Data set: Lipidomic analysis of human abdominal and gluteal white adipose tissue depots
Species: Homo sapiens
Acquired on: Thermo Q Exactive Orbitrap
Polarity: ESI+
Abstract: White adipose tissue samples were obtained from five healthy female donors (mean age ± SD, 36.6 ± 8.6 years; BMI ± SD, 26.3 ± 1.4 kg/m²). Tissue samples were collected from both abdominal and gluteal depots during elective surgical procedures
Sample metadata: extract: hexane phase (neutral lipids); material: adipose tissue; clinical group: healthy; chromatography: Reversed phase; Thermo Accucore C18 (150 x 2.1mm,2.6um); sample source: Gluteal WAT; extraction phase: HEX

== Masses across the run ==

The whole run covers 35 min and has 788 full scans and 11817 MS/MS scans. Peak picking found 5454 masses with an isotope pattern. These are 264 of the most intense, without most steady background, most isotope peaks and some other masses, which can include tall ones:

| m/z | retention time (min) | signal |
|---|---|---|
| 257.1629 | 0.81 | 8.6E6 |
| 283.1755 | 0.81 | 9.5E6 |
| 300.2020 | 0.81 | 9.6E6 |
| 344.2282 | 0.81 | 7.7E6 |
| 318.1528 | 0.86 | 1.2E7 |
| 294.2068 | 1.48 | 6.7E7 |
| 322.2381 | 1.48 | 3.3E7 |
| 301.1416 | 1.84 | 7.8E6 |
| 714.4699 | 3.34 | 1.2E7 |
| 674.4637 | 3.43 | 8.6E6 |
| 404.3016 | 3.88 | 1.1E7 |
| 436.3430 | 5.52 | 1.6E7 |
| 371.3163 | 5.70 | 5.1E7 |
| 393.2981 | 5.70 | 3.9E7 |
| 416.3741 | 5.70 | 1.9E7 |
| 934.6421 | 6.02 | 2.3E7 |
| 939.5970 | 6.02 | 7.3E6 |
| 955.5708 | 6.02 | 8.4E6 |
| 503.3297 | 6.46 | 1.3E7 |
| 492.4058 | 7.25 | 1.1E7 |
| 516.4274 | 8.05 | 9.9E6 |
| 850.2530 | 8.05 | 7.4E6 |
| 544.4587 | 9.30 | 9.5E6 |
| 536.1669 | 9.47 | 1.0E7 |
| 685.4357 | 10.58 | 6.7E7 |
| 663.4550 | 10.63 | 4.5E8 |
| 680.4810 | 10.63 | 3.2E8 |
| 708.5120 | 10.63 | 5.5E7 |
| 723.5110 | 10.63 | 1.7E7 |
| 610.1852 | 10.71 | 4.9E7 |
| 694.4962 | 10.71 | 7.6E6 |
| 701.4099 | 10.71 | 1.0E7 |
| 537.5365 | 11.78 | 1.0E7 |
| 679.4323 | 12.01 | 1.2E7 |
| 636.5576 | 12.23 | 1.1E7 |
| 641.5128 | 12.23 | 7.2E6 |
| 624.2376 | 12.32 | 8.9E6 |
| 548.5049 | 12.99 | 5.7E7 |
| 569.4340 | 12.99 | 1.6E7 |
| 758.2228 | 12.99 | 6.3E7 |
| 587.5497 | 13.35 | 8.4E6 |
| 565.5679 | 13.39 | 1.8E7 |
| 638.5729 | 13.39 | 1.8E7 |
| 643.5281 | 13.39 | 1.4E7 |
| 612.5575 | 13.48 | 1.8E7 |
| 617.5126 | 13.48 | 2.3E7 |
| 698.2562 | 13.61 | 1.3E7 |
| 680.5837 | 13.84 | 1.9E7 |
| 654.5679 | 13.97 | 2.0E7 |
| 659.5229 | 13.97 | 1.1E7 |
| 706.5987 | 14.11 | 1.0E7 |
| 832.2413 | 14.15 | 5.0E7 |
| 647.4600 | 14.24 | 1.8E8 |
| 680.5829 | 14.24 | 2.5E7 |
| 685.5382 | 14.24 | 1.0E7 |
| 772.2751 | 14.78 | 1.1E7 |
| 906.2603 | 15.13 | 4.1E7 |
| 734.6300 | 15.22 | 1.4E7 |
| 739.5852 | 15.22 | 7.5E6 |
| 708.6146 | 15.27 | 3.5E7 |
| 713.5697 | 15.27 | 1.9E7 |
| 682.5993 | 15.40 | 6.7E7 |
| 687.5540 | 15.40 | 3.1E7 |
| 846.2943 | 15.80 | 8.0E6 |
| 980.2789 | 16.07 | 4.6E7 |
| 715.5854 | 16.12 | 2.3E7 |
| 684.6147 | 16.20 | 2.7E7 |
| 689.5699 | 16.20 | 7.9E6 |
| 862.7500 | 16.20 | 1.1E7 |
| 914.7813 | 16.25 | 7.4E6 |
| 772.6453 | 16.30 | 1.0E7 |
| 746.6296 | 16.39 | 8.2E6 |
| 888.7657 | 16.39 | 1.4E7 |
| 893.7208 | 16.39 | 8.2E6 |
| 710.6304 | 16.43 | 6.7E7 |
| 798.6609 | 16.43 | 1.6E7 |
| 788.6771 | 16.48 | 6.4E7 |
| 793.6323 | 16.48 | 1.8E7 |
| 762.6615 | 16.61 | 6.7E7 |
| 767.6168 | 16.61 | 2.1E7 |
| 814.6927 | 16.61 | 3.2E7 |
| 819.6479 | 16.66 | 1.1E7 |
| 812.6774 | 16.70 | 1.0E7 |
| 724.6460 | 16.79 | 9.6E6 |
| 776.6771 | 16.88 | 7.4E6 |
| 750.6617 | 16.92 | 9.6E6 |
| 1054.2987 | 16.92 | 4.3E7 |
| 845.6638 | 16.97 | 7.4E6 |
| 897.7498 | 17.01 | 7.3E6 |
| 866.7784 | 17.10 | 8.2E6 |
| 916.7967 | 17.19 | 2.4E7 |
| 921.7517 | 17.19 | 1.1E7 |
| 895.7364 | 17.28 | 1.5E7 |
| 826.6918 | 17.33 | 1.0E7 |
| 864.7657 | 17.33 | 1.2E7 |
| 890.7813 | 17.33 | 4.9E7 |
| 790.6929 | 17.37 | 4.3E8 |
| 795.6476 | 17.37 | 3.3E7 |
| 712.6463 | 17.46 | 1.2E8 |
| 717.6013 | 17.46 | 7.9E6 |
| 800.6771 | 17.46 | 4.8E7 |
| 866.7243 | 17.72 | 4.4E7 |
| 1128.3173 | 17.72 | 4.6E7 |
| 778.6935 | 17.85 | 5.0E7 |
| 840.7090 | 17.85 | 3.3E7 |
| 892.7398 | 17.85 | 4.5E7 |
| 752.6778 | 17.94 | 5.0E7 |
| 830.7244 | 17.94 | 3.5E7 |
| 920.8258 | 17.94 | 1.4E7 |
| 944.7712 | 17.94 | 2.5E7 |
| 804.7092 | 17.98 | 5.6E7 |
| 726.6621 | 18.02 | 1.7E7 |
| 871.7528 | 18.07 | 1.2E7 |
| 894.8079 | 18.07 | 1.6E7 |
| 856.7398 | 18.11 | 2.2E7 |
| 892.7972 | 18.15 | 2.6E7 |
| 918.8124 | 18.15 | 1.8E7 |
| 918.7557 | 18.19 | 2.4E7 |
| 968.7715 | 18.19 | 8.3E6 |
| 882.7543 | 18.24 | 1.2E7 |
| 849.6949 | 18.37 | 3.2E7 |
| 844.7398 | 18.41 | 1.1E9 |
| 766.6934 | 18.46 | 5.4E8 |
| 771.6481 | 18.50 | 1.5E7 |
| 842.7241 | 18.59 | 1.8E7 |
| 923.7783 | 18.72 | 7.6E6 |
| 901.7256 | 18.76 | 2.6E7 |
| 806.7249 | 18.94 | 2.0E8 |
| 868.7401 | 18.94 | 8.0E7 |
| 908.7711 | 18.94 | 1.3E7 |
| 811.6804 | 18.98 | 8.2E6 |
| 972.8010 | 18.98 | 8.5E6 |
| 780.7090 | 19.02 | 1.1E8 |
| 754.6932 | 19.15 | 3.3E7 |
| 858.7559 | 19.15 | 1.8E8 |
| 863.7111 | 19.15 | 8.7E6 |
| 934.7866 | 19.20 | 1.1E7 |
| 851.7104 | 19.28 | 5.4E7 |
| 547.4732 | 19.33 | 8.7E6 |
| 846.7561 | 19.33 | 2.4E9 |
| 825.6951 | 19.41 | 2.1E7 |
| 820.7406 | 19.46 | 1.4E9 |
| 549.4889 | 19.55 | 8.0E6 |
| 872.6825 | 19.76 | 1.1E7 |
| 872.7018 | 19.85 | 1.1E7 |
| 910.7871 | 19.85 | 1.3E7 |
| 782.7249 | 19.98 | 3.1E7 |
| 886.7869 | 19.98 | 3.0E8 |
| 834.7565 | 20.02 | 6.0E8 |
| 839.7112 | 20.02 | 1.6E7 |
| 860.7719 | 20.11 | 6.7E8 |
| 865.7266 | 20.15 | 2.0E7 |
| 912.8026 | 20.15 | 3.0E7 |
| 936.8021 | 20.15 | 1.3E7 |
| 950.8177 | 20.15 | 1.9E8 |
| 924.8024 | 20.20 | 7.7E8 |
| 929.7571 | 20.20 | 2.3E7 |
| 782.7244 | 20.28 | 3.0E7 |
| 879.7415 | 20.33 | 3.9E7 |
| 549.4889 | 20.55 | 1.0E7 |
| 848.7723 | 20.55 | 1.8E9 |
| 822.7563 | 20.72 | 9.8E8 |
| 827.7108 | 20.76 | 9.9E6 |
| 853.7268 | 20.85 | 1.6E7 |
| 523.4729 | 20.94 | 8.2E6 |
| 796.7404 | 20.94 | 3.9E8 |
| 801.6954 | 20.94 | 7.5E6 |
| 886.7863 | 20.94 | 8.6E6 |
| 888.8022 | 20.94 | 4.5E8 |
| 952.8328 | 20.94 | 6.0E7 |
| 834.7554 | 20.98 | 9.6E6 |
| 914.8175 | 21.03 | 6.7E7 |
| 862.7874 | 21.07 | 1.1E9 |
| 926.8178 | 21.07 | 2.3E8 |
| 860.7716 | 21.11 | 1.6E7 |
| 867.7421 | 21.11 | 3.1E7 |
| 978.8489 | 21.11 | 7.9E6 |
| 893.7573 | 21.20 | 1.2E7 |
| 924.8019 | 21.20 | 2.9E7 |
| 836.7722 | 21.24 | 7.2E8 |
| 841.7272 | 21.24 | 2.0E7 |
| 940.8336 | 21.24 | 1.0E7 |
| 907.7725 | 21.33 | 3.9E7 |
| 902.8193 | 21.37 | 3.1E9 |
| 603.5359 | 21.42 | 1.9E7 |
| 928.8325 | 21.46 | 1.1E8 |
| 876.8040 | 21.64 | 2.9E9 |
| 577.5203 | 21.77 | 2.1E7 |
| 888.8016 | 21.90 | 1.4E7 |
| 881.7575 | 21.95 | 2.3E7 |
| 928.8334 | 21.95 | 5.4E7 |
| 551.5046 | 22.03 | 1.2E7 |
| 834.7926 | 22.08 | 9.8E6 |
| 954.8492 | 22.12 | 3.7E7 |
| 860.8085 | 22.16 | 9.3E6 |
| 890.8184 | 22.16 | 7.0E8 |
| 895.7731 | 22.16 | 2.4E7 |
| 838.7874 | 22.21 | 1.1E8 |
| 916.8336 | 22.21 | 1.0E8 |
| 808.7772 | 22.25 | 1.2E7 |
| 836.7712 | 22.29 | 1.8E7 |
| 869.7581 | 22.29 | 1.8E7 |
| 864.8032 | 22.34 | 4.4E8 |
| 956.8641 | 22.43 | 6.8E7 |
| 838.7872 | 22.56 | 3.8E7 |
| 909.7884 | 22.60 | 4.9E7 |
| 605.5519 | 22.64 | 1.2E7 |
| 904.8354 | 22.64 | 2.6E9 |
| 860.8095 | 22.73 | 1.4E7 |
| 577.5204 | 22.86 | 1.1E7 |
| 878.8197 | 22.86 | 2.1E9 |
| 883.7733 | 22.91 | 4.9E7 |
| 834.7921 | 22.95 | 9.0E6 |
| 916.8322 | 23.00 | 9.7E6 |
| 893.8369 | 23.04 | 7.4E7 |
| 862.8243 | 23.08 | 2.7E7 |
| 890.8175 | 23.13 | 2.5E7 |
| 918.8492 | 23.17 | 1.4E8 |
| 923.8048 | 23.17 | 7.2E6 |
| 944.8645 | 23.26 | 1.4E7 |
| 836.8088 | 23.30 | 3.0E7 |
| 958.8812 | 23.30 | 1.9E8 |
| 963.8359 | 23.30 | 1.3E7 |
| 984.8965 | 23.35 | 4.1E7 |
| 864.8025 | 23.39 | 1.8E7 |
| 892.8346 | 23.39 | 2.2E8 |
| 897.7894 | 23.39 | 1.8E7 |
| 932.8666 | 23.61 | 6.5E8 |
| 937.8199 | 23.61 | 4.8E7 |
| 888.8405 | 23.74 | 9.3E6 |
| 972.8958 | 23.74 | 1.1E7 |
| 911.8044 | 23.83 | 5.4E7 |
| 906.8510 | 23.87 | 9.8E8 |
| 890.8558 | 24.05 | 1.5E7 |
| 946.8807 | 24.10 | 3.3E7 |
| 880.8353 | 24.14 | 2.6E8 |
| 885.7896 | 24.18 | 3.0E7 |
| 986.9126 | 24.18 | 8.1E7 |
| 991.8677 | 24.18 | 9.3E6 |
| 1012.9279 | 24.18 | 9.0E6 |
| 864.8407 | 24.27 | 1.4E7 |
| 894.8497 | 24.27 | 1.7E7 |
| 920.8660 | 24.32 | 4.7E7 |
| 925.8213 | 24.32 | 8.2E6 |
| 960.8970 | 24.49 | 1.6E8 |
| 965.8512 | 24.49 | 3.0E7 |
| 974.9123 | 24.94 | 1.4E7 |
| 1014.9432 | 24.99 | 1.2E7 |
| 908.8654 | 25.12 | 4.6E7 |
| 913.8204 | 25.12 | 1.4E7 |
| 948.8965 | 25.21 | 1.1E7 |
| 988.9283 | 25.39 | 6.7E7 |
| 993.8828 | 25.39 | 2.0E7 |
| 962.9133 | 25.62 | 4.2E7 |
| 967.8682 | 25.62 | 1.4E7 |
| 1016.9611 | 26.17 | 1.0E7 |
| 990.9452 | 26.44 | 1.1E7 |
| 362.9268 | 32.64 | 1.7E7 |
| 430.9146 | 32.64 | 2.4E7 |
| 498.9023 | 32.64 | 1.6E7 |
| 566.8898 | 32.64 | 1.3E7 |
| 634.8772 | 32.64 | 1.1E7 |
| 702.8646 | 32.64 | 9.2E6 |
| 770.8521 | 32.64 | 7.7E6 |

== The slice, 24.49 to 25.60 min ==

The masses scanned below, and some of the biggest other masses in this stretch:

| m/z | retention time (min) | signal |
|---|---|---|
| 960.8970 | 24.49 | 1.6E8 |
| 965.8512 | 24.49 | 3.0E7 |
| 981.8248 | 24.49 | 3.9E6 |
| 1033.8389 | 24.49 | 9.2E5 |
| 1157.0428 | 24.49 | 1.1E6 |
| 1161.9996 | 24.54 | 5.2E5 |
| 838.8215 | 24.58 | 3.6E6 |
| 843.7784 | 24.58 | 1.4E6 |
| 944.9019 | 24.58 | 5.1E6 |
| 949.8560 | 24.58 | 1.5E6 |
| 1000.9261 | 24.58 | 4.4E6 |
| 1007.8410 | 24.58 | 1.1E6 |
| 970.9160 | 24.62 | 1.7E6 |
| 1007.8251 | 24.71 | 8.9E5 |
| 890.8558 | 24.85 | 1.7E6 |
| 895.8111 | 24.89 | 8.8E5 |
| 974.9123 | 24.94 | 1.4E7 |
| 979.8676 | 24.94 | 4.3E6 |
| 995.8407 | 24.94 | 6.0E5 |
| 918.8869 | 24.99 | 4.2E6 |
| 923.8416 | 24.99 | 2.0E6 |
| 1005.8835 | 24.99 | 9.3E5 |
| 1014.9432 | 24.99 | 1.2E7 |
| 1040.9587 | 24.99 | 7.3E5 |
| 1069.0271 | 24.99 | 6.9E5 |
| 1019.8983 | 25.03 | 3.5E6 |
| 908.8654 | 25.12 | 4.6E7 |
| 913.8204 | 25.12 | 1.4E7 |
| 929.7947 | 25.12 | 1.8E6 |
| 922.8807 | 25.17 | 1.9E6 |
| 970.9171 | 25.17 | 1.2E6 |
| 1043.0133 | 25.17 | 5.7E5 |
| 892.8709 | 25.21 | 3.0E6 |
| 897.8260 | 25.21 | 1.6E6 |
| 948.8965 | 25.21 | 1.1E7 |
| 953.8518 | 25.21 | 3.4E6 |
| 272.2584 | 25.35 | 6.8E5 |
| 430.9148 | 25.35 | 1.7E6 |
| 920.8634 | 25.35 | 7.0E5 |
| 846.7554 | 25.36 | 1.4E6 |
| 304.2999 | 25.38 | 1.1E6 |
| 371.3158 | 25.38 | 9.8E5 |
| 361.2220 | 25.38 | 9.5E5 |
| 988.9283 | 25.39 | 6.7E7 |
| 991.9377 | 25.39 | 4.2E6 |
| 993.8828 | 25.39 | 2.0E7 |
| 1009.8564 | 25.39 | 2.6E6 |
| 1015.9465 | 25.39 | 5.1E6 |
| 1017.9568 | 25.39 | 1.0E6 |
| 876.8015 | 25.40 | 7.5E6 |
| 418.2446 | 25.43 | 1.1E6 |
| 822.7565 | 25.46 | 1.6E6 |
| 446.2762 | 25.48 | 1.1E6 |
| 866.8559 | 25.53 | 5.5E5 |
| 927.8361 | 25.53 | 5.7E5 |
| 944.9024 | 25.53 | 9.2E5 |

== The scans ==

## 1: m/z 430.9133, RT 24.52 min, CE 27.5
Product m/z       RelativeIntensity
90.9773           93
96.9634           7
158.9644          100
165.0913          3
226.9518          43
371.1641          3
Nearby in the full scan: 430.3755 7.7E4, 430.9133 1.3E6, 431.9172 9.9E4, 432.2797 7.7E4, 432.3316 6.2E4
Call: Likely salt cluster ion.

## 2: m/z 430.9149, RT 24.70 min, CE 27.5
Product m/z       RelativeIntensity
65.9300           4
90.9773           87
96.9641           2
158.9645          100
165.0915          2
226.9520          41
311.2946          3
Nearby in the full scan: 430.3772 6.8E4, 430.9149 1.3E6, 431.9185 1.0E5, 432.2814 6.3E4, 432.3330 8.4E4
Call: Likely salt cluster ion.

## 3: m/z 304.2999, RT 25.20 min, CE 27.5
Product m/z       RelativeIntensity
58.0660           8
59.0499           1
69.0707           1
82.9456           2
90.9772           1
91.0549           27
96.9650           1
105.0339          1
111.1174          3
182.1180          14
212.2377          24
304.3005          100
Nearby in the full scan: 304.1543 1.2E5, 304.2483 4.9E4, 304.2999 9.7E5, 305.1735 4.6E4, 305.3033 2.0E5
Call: [M]+ of C21H38N: Benzododecinium, CCCCCCCCCCCC[N+](C)(C)Cc1ccccc1, or an isomer much like it. Likely class: Benzene and substituted derivatives.
Peak assignments:
  58.0660: C3H8N+
  91.0549: C7H7+
  111.1174: C8H15+
  212.2377: C14H30N+ (loss of C7H8)
  304.3005: C21H38N+ precursor

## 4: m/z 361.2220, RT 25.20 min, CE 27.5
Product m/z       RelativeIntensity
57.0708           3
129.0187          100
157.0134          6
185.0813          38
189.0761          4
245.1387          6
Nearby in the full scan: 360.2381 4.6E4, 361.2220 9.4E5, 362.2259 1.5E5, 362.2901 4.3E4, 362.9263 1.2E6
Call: [M+H]+, C18H32O7, C(C(=O)OCCCC)C(O)(CC(=O)OCCCC)C(=O)OCCCC, Tributyl citrate [level 2]. Compound class: Carboxylic acids and derivatives.
Peak assignments:
  57.0708: C4H9+
  129.0187: C5H5O4+
  157.0134: C6H5O5+
  185.0813: C9H13O4+

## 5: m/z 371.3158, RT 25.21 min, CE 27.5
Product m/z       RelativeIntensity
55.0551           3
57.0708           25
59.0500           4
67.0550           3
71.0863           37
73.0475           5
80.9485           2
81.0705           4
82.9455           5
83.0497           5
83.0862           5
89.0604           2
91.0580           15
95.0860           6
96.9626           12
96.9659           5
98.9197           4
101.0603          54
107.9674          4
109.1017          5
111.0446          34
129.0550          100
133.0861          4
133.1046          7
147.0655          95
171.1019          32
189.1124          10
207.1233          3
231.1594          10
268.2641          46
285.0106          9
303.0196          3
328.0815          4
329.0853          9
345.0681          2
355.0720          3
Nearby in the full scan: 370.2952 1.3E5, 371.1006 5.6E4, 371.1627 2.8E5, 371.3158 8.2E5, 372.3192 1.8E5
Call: Tentative: Di(2-ethylhexyl) adipate (C22H42O4, [M+H]+), C(C)C(CCCC)COC(=O)CCCCC(=O)OCC(CC)CCCC, or a close isomer. (Lipids and lipid-like molecules > Fatty Acyls).
Peak assignments:
  55.0551: C4H7+
  57.0708: C4H9+
  71.0863: C5H11+
  101.0603: C5H9O2+
  111.0446: C6H7O2+
  129.0550: C6H9O3+
  147.0655: C6H11O4+

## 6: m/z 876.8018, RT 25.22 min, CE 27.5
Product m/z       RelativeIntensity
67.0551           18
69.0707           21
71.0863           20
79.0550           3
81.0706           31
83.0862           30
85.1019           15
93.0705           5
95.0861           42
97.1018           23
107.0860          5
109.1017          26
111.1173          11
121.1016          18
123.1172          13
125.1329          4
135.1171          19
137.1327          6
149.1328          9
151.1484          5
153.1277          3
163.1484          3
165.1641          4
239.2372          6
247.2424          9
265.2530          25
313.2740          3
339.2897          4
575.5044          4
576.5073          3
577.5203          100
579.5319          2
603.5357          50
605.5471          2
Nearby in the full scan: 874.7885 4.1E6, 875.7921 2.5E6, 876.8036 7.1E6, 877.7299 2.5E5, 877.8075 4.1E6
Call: [M+NH4]+ of TG 52:2, C55H102O6 (rule-based lipid annotation). Sum composition; the individual chains are not resolved.
Peak assignments:
  67.0551: C5H7+
  69.0707: C5H9+
  71.0863: C5H11+
  81.0706: C6H9+
  83.0862: C6H11+
  85.1019: C6H13+
  93.0705: C7H9+
  95.0861: C7H11+
  97.1018: C7H13+
  107.0860: C8H11+
  109.1017: C8H13+
  111.1173: C8H15+
  137.1327: C10H17+
  151.1484: C11H19+
  165.1641: C12H21+
  239.2372: C16H31O+
  247.2424: C18H31+
  265.2530: C18H33O+
  339.2897: C21H39O3+
  577.5203: C37H69O4+
  603.5357: C39H71O4+

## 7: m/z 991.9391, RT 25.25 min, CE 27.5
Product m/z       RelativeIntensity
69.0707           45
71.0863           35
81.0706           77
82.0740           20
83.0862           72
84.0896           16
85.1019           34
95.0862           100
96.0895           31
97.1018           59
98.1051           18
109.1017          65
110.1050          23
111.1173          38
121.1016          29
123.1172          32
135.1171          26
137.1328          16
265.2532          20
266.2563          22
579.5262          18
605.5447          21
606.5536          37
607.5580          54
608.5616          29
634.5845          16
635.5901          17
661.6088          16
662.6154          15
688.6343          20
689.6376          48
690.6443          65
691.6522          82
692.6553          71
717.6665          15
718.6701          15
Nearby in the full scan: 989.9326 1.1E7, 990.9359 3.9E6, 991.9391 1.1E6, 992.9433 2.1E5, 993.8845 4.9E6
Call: The ion is C62H123N2O6+. Another ion of the same compound would help confirm this.
Peak assignments:
  69.0707: C5H9+
  71.0863: C5H11+
  81.0706: C6H9+
  83.0862: C6H11+
  85.1019: C6H13+
  95.0862: C7H11+
  97.1018: C7H13+
  109.1017: C8H13+
  111.1173: C8H15+
  137.1328: C10H17+
  265.2532: C18H33O+
  689.6376: C44H83NO4+•
  690.6443: C44H84NO4+
  717.6665: C46H87NO4+•

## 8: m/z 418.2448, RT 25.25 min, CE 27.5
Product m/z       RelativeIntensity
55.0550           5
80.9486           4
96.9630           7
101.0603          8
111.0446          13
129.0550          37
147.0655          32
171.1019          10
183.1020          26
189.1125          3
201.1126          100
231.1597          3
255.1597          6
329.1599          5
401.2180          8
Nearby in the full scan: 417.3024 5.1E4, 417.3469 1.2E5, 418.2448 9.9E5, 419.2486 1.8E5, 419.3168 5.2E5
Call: The ion is C20H36NO8+.
Peak assignments:
  55.0550: C4H7+
  101.0603: C5H9O2+
  111.0446: C6H7O2+
  129.0550: C6H9O3+
  147.0655: C6H11O4+
  171.1019: C9H15O3+
  183.1020: C10H15O3+
  201.1126: C10H17O4+
  255.1597: C14H23O4+
  329.1599: C16H25O7+ (loss of C4H11NO)
  401.2180: C20H33O8+ (loss of NH3)

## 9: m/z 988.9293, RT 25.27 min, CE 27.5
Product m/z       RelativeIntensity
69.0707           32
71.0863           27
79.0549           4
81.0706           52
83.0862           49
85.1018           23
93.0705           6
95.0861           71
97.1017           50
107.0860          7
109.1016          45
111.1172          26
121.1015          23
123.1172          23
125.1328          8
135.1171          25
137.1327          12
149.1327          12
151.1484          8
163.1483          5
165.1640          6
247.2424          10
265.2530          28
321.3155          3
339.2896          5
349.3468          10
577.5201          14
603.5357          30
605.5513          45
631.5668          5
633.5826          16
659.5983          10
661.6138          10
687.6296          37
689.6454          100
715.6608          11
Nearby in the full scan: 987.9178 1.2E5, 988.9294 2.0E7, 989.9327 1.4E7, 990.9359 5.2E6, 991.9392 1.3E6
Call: Level 3: TG 60:2 | C63H118O6 | [M+NH4]+.
Peak assignments:
  69.0707: C5H9+
  71.0863: C5H11+
  81.0706: C6H9+
  83.0862: C6H11+
  85.1018: C6H13+
  93.0705: C7H9+
  95.0861: C7H11+
  97.1017: C7H13+
  107.0860: C8H11+
  109.1016: C8H13+
  111.1172: C8H15+
  125.1328: C9H17+
  137.1327: C10H17+
  151.1484: C11H19+
  163.1483: C12H19+
  165.1640: C12H21+
  247.2424: C18H31+
  265.2530: C18H33O+
  349.3468: C24H45O+
  577.5201: C37H69O4+
  603.5357: C39H71O4+
  605.5513: C39H73O4+
  631.5668: C41H75O4+
  633.5826: C41H77O4+
  659.5983: C43H79O4+
  661.6138: C43H81O4+
  687.6296: C45H83O4+
  689.6454: C45H85O4+
  715.6608: C47H87O4+

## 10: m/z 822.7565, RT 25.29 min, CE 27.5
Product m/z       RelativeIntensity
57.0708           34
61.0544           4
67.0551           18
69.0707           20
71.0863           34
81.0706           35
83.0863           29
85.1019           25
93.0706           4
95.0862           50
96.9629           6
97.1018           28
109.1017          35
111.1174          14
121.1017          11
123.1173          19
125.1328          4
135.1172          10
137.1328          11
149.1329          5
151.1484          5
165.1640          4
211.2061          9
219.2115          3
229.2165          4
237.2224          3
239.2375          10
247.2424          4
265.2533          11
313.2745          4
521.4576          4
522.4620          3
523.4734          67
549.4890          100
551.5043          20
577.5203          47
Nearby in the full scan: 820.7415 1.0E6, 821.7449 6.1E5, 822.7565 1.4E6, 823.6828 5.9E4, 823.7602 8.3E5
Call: triacylglycerol; TG 48:1; C51H96O6; [M+NH4]+.
Peak assignments:
  57.0708: C4H9+
  67.0551: C5H7+
  69.0707: C5H9+
  71.0863: C5H11+
  81.0706: C6H9+
  83.0863: C6H11+
  85.1019: C6H13+
  95.0862: C7H11+
  97.1018: C7H13+
  109.1017: C8H13+
  111.1174: C8H15+
  137.1328: C10H17+
  151.1484: C11H19+
  211.2061: C14H27O+
  229.2165: C14H29O2+
  239.2375: C16H31O+
  265.2533: C18H33O+
  313.2745: C19H37O3+
  523.4734: C33H63O4+
  549.4890: C35H65O4+
  551.5043: C35H67O4+
  577.5203: C37H69O4+

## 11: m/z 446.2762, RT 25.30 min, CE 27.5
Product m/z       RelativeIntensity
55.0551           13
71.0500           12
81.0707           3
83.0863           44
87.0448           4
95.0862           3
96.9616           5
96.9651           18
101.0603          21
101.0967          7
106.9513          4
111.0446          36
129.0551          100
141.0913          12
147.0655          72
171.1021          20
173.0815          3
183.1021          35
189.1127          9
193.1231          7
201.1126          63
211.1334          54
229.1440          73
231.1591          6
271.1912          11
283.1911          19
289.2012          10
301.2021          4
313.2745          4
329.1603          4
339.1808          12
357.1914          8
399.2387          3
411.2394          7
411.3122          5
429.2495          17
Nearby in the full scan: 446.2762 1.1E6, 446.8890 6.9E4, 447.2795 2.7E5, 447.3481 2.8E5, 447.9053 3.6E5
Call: Ion C22H40NO8+, likely [M+NH4]+ of C22H36O8; structure open.
Possible structures for C22H36O8 [M+NH4]+ (probability):
  O=C1CCCCC(=O)OCCCCOC(=O)CCCCC(=O)OCCCCCCO1 (in silico) (0.09)
  CC1(C)COC(=O)CCCCC(=O)OCC(C)(C)COC(=O)CCCCC(=O)OC1 (0.04)
  O=C1CCCCCCC(=O)OCCCCOC(=O)CCCCC(=O)OCCCCO1 (in silico) (0.03)
  not listed (0.84)
Peak assignments:
  55.0551: C4H7+
  71.0500: C4H7O+
  83.0863: C6H11+
  101.0603: C5H9O2+
  101.0967: C6H13O+
  111.0446: C6H7O2+
  129.0551: C6H9O3+
  141.0913: C8H13O2+
  147.0655: C6H11O4+
  171.1021: C9H15O3+
  183.1021: C10H15O3+
  189.1127: C9H17O4+
  193.1231: C12H17O2+
  201.1126: C10H17O4+
  211.1334: C12H19O3+
  229.1440: C12H21O4+
  271.1912: C15H27O4+
  283.1911: C16H27O4+
  289.2012: C15H29O5+
  357.1914: C18H29O7+ (loss of C4H11NO)
  411.2394: C22H35O7+ (loss of H2O + NH3)
  429.2495: C22H37O8+ (loss of NH3)

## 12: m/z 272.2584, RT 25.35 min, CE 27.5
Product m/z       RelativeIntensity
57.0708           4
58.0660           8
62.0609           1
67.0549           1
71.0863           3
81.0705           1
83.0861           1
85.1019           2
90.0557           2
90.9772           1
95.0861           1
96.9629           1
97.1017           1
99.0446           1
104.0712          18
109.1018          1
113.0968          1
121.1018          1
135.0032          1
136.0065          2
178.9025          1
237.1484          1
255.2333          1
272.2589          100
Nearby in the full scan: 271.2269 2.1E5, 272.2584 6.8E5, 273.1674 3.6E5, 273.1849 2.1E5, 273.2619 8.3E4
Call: Tentatively 2-(Dodecyldimethylammonio)acetate, CCCCCCCCCCCC[N+](C)(C)CC(=O)[O-] or a related isomer (C16H33NO2, [M+H]+). Likely class: Carboxylic acids and derivatives.
Peak assignments:
  57.0708: C4H9+
  58.0660: C3H8N+
  62.0609: C2H8NO+
  71.0863: C5H11+
  81.0705: C6H9+
  83.0861: C6H11+
  85.1019: C6H13+
  90.0557: C3H8NO2+
  95.0861: C7H11+
  97.1017: C7H13+
  104.0712: C4H10NO2+
  109.1018: C8H13+
  272.2589: C16H34NO2+ precursor

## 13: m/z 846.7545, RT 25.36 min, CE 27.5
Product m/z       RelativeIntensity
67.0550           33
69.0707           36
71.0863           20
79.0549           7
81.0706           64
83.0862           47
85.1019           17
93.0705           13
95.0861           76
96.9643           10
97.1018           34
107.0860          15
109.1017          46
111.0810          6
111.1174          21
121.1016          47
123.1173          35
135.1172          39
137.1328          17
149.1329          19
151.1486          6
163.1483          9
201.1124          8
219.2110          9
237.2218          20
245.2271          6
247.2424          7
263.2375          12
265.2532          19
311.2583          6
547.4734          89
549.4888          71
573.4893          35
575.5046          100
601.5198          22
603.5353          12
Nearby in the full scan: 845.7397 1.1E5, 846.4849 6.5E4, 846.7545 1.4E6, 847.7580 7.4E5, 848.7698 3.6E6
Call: Level 3: TG 50:3 | C53H96O6 | [M+NH4]+.
Peak assignments:
  67.0550: C5H7+
  69.0707: C5H9+
  71.0863: C5H11+
  79.0549: C6H7+
  81.0706: C6H9+
  83.0862: C6H11+
  85.1019: C6H13+
  93.0705: C7H9+
  95.0861: C7H11+
  97.1018: C7H13+
  107.0860: C8H11+
  109.1017: C8H13+
  111.0810: C7H11O+
  111.1174: C8H15+
  137.1328: C10H17+
  151.1486: C11H19+
  163.1483: C12H19+
  201.1124: C10H17O4+
  219.2110: C16H27+
  237.2218: C16H29O+
  245.2271: C18H29+
  247.2424: C18H31+
  263.2375: C18H31O+
  265.2532: C18H33O+
  547.4734: C35H63O4+
  549.4888: C35H65O4+
  573.4893: C37H65O4+
  575.5046: C37H67O4+
  601.5198: C39H69O4+
  603.5353: C39H71O4+

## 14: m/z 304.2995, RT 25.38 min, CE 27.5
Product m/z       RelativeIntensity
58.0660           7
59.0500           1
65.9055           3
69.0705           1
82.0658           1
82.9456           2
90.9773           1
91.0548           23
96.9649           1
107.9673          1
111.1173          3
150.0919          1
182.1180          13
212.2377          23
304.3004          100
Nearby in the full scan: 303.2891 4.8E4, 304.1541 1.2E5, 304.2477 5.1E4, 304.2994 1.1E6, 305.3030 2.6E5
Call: [M]+ of C21H38N: Benzododecinium, CCCCCCCCCCCC[N+](C)(C)Cc1ccccc1, or an isomer much like it. Likely class: Benzene and substituted derivatives.
Peak assignments:
  58.0660: C3H8N+
  91.0548: C7H7+
  111.1173: C8H15+
  212.2377: C14H30N+ (loss of C7H8)
  304.3004: C21H38N+ precursor

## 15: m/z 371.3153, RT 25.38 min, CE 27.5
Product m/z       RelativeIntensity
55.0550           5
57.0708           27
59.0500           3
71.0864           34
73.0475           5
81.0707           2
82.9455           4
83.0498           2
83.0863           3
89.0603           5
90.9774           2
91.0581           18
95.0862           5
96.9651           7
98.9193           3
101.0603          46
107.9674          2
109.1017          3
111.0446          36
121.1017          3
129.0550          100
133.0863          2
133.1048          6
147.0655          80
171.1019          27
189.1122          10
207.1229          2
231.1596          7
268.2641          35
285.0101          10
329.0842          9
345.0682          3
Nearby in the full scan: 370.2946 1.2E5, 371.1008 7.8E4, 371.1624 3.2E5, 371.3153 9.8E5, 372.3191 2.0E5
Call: Formula C22H42O4, ion [M+H]+. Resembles Di(2-ethylhexyl) adipate (CCCCC(CC)COC(=O)CCCCC(=O)OCC(CC)CCCC) but not peak for peak; possibly an isomer. Compound class: Lipids and lipid-like molecules > Fatty Acyls.
Peak assignments:
  55.0550: C4H7+
  57.0708: C4H9+
  71.0864: C5H11+
  101.0603: C5H9O2+
  111.0446: C6H7O2+
  129.0550: C6H9O3+
  147.0655: C6H11O4+

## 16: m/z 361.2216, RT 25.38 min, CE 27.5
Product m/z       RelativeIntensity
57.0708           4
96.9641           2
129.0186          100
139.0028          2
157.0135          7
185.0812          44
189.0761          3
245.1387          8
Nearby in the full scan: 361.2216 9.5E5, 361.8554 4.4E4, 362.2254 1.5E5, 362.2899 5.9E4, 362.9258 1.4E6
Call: [M+H]+ of Tributyl citrate (C18H32O7); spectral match. C(O)(CC(=O)OCCCC)(CC(=O)OCCCC)C(=O)OCCCC. Compound class: Organic acids and derivatives > Carboxylic acids and derivatives.
Peak assignments:
  57.0708: C4H9+
  129.0186: C5H5O4+
  157.0135: C6H5O5+
  185.0812: C9H13O4+

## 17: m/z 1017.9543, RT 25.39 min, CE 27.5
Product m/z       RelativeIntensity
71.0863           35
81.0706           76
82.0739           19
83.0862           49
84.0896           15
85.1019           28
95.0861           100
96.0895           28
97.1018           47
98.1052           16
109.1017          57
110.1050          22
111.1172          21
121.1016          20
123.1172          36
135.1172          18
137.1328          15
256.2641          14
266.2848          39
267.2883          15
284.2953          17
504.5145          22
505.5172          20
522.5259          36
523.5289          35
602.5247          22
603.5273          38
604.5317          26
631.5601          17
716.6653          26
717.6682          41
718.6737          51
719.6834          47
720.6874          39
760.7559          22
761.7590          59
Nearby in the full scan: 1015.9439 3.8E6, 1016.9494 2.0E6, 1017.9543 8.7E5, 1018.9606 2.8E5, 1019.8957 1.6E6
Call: The ion is C64H125N2O6+. Another ion of the same compound would help confirm this.
Peak assignments:
  71.0863: C5H11+
  81.0706: C6H9+
  83.0862: C6H11+
  85.1019: C6H13+
  95.0861: C7H11+
  97.1018: C7H13+
  109.1017: C8H13+
  111.1172: C8H15+
  137.1328: C10H17+
  256.2641: C16H34NO+
  266.2848: C18H36N+
  284.2953: C18H38NO+
  504.5145: C34H66NO+
  603.5273: C38H69NO4+•
  604.5317: C38H70NO4+
  717.6682: C46H87NO4+•
  718.6737: C46H88NO4+
  720.6874: C46H90NO4+
  760.7559: C50H98NO3+

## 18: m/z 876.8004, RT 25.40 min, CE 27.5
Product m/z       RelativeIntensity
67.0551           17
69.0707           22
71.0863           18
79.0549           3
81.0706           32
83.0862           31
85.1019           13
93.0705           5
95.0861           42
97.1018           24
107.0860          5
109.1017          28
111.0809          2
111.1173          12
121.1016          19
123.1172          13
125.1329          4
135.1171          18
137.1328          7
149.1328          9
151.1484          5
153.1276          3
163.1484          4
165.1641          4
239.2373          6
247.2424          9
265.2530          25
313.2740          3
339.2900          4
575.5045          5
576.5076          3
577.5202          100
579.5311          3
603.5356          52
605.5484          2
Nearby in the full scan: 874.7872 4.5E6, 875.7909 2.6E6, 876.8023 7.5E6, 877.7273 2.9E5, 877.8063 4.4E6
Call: [M+NH4]+ of TG 52:2, C55H102O6 (rule-based lipid annotation).
Peak assignments:
  67.0551: C5H7+
  69.0707: C5H9+
  71.0863: C5H11+
  81.0706: C6H9+
  83.0862: C6H11+
  85.1019: C6H13+
  93.0705: C7H9+
  95.0861: C7H11+
  97.1018: C7H13+
  107.0860: C8H11+
  109.1017: C8H13+
  111.1173: C8H15+
  137.1328: C10H17+
  151.1484: C11H19+
  239.2373: C16H31O+
  247.2424: C18H31+
  265.2530: C18H33O+
  575.5045: C37H67O4+
  577.5202: C37H69O4+
  603.5356: C39H71O4+

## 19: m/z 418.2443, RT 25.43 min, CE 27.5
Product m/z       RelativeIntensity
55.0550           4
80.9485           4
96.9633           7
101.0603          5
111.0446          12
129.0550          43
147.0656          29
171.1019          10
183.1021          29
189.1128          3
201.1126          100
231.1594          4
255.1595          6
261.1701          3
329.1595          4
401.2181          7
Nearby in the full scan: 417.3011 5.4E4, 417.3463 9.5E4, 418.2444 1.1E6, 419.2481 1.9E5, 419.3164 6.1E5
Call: The ion is C20H36NO8+.
Peak assignments:
  101.0603: C5H9O2+
  111.0446: C6H7O2+
  129.0550: C6H9O3+
  147.0656: C6H11O4+
  171.1019: C9H15O3+
  183.1021: C10H15O3+
  201.1126: C10H17O4+
  255.1595: C14H23O4+
  401.2181: C20H33O8+ (loss of NH3)

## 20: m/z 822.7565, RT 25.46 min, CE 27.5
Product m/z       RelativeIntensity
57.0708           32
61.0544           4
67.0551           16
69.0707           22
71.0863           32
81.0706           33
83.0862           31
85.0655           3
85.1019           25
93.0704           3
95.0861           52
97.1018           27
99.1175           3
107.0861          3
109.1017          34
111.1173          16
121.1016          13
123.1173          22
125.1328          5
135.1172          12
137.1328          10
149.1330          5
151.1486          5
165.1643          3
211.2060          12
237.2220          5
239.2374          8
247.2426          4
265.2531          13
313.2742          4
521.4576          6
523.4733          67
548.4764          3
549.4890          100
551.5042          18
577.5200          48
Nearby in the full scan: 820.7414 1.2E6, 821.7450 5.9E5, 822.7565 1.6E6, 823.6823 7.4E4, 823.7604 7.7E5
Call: Lipid: TG 48:1 (C51H96O6, [M+NH4]+).
Peak assignments:
  57.0708: C4H9+
  67.0551: C5H7+
  69.0707: C5H9+
  71.0863: C5H11+
  81.0706: C6H9+
  83.0862: C6H11+
  85.1019: C6H13+
  95.0861: C7H11+
  97.1018: C7H13+
  109.1017: C8H13+
  111.1173: C8H15+
  125.1328: C9H17+
  137.1328: C10H17+
  151.1486: C11H19+
  211.2060: C14H27O+
  237.2220: C16H29O+
  239.2374: C16H31O+
  247.2426: C18H31+
  265.2531: C18H33O+
  521.4576: C33H61O4+
  523.4733: C33H63O4+
  549.4890: C35H65O4+
  551.5042: C35H67O4+
  577.5200: C37H69O4+

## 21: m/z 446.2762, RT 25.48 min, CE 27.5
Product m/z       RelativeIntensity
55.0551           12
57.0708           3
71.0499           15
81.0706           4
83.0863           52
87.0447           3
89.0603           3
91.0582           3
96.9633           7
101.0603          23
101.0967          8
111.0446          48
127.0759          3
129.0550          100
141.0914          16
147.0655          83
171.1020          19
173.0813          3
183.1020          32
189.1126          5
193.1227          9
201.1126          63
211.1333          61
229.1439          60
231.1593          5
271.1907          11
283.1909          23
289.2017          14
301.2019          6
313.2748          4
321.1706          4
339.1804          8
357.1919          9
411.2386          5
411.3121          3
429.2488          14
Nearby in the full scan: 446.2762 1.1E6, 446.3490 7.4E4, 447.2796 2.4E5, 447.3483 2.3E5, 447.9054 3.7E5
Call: Ion C22H40NO8+, likely [M+NH4]+ of C22H36O8; structure open.
Possible structures for C22H36O8 [M+NH4]+ (probability):
  O=C1CCCCC(=O)OCCCCOC(=O)CCCCC(=O)OCCCCCCO1 (in silico) (0.09)
  CC1(C)COC(=O)CCCCC(=O)OCC(C)(C)COC(=O)CCCCC(=O)OC1 (0.04)
  O=C1CCCCCCC(=O)OCCCCOC(=O)CCCCC(=O)OCCCCO1 (in silico) (0.03)
  not listed (0.84)
Peak assignments:
  55.0551: C4H7+
  71.0499: C4H7O+
  81.0706: C6H9+
  83.0863: C6H11+
  101.0603: C5H9O2+
  101.0967: C6H13O+
  111.0446: C6H7O2+
  129.0550: C6H9O3+
  141.0914: C8H13O2+
  147.0655: C6H11O4+
  171.1020: C9H15O3+
  183.1020: C10H15O3+
  189.1126: C9H17O4+
  193.1227: C12H17O2+
  201.1126: C10H17O4+
  211.1333: C12H19O3+
  229.1439: C12H21O4+
  231.1593: C12H23O4+
  271.1907: C15H27O4+
  283.1909: C16H27O4+
  289.2017: C15H29O5+
  301.2019: C16H29O5+
  313.2748: C19H37O3+
  357.1919: C18H29O7+ (loss of C4H11NO)
  411.2386: C22H35O7+ (loss of H2O + NH3)
  429.2488: C22H37O8+ (loss of NH3)

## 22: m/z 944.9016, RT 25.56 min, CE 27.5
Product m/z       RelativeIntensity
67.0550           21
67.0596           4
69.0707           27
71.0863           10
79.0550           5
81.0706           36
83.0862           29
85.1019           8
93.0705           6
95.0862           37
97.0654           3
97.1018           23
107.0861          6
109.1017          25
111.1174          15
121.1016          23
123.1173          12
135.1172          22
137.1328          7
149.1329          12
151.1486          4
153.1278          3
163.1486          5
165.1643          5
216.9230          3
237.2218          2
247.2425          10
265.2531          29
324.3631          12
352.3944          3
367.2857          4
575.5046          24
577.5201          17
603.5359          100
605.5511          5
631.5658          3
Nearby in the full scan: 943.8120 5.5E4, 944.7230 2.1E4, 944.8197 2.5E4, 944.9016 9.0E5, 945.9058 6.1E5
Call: The ion is C61H118NO5+. Another ion of the same compound would help confirm this.
Peak assignments:
  67.0550: C5H7+
  69.0707: C5H9+
  71.0863: C5H11+
  79.0550: C6H7+
  81.0706: C6H9+
  83.0862: C6H11+
  85.1019: C6H13+
  93.0705: C7H9+
  95.0862: C7H11+
  97.1018: C7H13+
  107.0861: C8H11+
  109.1017: C8H13+
  111.1174: C8H15+
  137.1328: C10H17+
  151.1486: C11H19+
  163.1486: C12H19+
  165.1643: C12H21+
  247.2425: C18H31+
  265.2531: C18H33O+
  324.3631: C22H46N+
  575.5046: C37H67O4+
  577.5201: C37H69O4+
  603.5359: C39H71O4+
  605.5511: C39H73O4+

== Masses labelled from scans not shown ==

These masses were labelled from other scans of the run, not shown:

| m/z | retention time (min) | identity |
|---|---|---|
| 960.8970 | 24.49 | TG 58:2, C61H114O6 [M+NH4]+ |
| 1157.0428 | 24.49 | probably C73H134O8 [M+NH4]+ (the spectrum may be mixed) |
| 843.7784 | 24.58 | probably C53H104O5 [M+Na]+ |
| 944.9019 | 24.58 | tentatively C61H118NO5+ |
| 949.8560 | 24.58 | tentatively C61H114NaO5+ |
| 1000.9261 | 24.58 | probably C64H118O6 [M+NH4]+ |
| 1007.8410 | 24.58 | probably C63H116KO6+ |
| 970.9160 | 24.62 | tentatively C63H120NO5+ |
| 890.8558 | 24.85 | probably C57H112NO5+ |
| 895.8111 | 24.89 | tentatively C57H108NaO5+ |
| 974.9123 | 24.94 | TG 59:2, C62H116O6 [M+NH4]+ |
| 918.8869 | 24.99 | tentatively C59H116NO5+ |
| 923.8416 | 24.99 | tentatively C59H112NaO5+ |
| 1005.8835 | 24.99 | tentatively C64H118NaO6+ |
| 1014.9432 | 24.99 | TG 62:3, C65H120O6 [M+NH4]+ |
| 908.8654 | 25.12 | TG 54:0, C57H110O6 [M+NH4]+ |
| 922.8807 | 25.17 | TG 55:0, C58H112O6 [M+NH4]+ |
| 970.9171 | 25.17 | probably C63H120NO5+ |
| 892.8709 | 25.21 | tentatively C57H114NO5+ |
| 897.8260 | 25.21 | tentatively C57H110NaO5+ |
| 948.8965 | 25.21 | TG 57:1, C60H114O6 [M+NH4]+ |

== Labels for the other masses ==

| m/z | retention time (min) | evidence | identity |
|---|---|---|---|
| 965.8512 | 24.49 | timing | probably [M+Na]+ of the molecule that gives 960.8970 (TG 58:2) |
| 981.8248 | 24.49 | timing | probably [M+K]+ of the molecule that gives 960.8970 (TG 58:2) |
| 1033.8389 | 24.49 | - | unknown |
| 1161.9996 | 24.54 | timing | probably [M+Na]+ of the molecule that gives 1157.0428 (C73H134O8) |
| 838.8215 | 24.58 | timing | probably [M+NH4]+ of the molecule that gives 843.7784 (C53H104O5) |
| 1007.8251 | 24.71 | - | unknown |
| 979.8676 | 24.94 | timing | probably [M+Na]+ of the molecule that gives 974.9123 (TG 59:2) |
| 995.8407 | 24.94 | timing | probably [M+K]+ of the molecule that gives 974.9123 (TG 59:2) |
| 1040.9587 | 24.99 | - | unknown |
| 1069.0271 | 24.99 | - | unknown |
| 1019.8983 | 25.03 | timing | probably [M+Na]+ of the molecule that gives 1014.9432 (TG 62:3) |
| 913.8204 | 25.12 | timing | probably [M+Na]+ of the molecule that gives 908.8654 (TG 54:0) |
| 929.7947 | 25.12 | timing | probably [M+K]+ of the molecule that gives 908.8654 (TG 54:0) |
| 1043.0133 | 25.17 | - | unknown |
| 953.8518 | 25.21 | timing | probably [M+Na]+ of the molecule that gives 948.8965 (TG 57:1) |
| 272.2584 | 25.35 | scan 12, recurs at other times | tentatively 2-(Dodecyldimethylammonio)acetate or an isomer, C16H33NO2 [M+H]+, usually a lab contaminant (perhaps background, or a peak's tail) |
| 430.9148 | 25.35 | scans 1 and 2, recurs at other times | probably a salt cluster ion (perhaps background, or a peak's tail) |
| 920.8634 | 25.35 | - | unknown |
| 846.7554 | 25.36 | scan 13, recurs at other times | TG 50:3, C53H96O6 [M+NH4]+ (perhaps background, or a peak's tail) |
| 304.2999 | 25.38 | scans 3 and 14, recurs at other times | Benzododecinium or an isomer, C21H38N [M]+, usually a lab contaminant (perhaps background, or a peak's tail) |
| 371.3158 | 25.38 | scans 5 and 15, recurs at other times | tentatively Di(2-ethylhexyl) adipate or an isomer, C22H42O4 [M+H]+, usually a lab contaminant (perhaps background, or a peak's tail) |
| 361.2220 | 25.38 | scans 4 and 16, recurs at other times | putatively Tributyl citrate, C18H32O7 [M+H]+, usually a lab contaminant (perhaps background, or a peak's tail) |
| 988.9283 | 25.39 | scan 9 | TG 60:2, C63H118O6 [M+NH4]+ |
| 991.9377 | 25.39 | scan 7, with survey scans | probably an isotope peak of 988.9283, and not the ion that its scan alone suggests |
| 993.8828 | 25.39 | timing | probably [M+Na]+ of the molecule that gives 988.9283 (TG 60:2) |
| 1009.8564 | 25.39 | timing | probably [M+K]+ of the molecule that gives 988.9283 (TG 60:2) |
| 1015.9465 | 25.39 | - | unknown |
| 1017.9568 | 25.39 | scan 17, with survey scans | probably an isotope peak of 1015.9465, and not the ion that its scan alone suggests |
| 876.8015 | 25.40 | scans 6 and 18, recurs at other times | TG 52:2, C55H102O6 [M+NH4]+ (perhaps background, or a peak's tail) |
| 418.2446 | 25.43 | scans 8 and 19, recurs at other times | C20H36NO8+ (perhaps background, or a peak's tail) |
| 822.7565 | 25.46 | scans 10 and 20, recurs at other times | TG 48:1, C51H96O6 [M+NH4]+ (perhaps background, or a peak's tail) |
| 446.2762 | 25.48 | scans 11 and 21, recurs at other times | probably C22H36O8 [M+NH4]+ (perhaps background, or a peak's tail) |
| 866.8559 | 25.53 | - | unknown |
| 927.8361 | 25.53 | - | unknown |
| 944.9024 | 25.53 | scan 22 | probably C61H118NO5+ |

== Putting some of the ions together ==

- At 24.49 min, 3 masses probably come from one molecule, TG 58:2 (C61H114O6): 960.8970 [M+NH4]+, 965.8512 [M+Na]+ and 981.8248 [M+K]+.
- At 24.49 min, 2 masses probably come from one molecule, C73H134O8: 1157.0428 [M+NH4]+ and 1161.9996 [M+Na]+.
- At 24.58 min, 2 masses probably come from one molecule, C53H104O5: 843.7784 [M+Na]+ and 838.8215 [M+NH4]+.
- At 24.94 min, 3 masses probably come from one molecule, TG 59:2 (C62H116O6): 974.9123 [M+NH4]+, 979.8676 [M+Na]+ and 995.8407 [M+K]+.
- At 24.99 min, 2 masses probably come from one molecule, TG 62:3 (C65H120O6): 1014.9432 [M+NH4]+ and 1019.8983 [M+Na]+.
- At 25.12 min, 3 masses probably come from one molecule, TG 54:0 (C57H110O6): 908.8654 [M+NH4]+, 913.8204 [M+Na]+ and 929.7947 [M+K]+.
- At 25.21 min, 2 masses probably come from one molecule, TG 57:1 (C60H114O6): 948.8965 [M+NH4]+ and 953.8518 [M+Na]+.
- At 25.39 min, 3 masses probably come from one molecule, TG 60:2 (C63H118O6): 988.9283 [M+NH4]+, 993.8828 [M+Na]+ and 1009.8564 [M+K]+.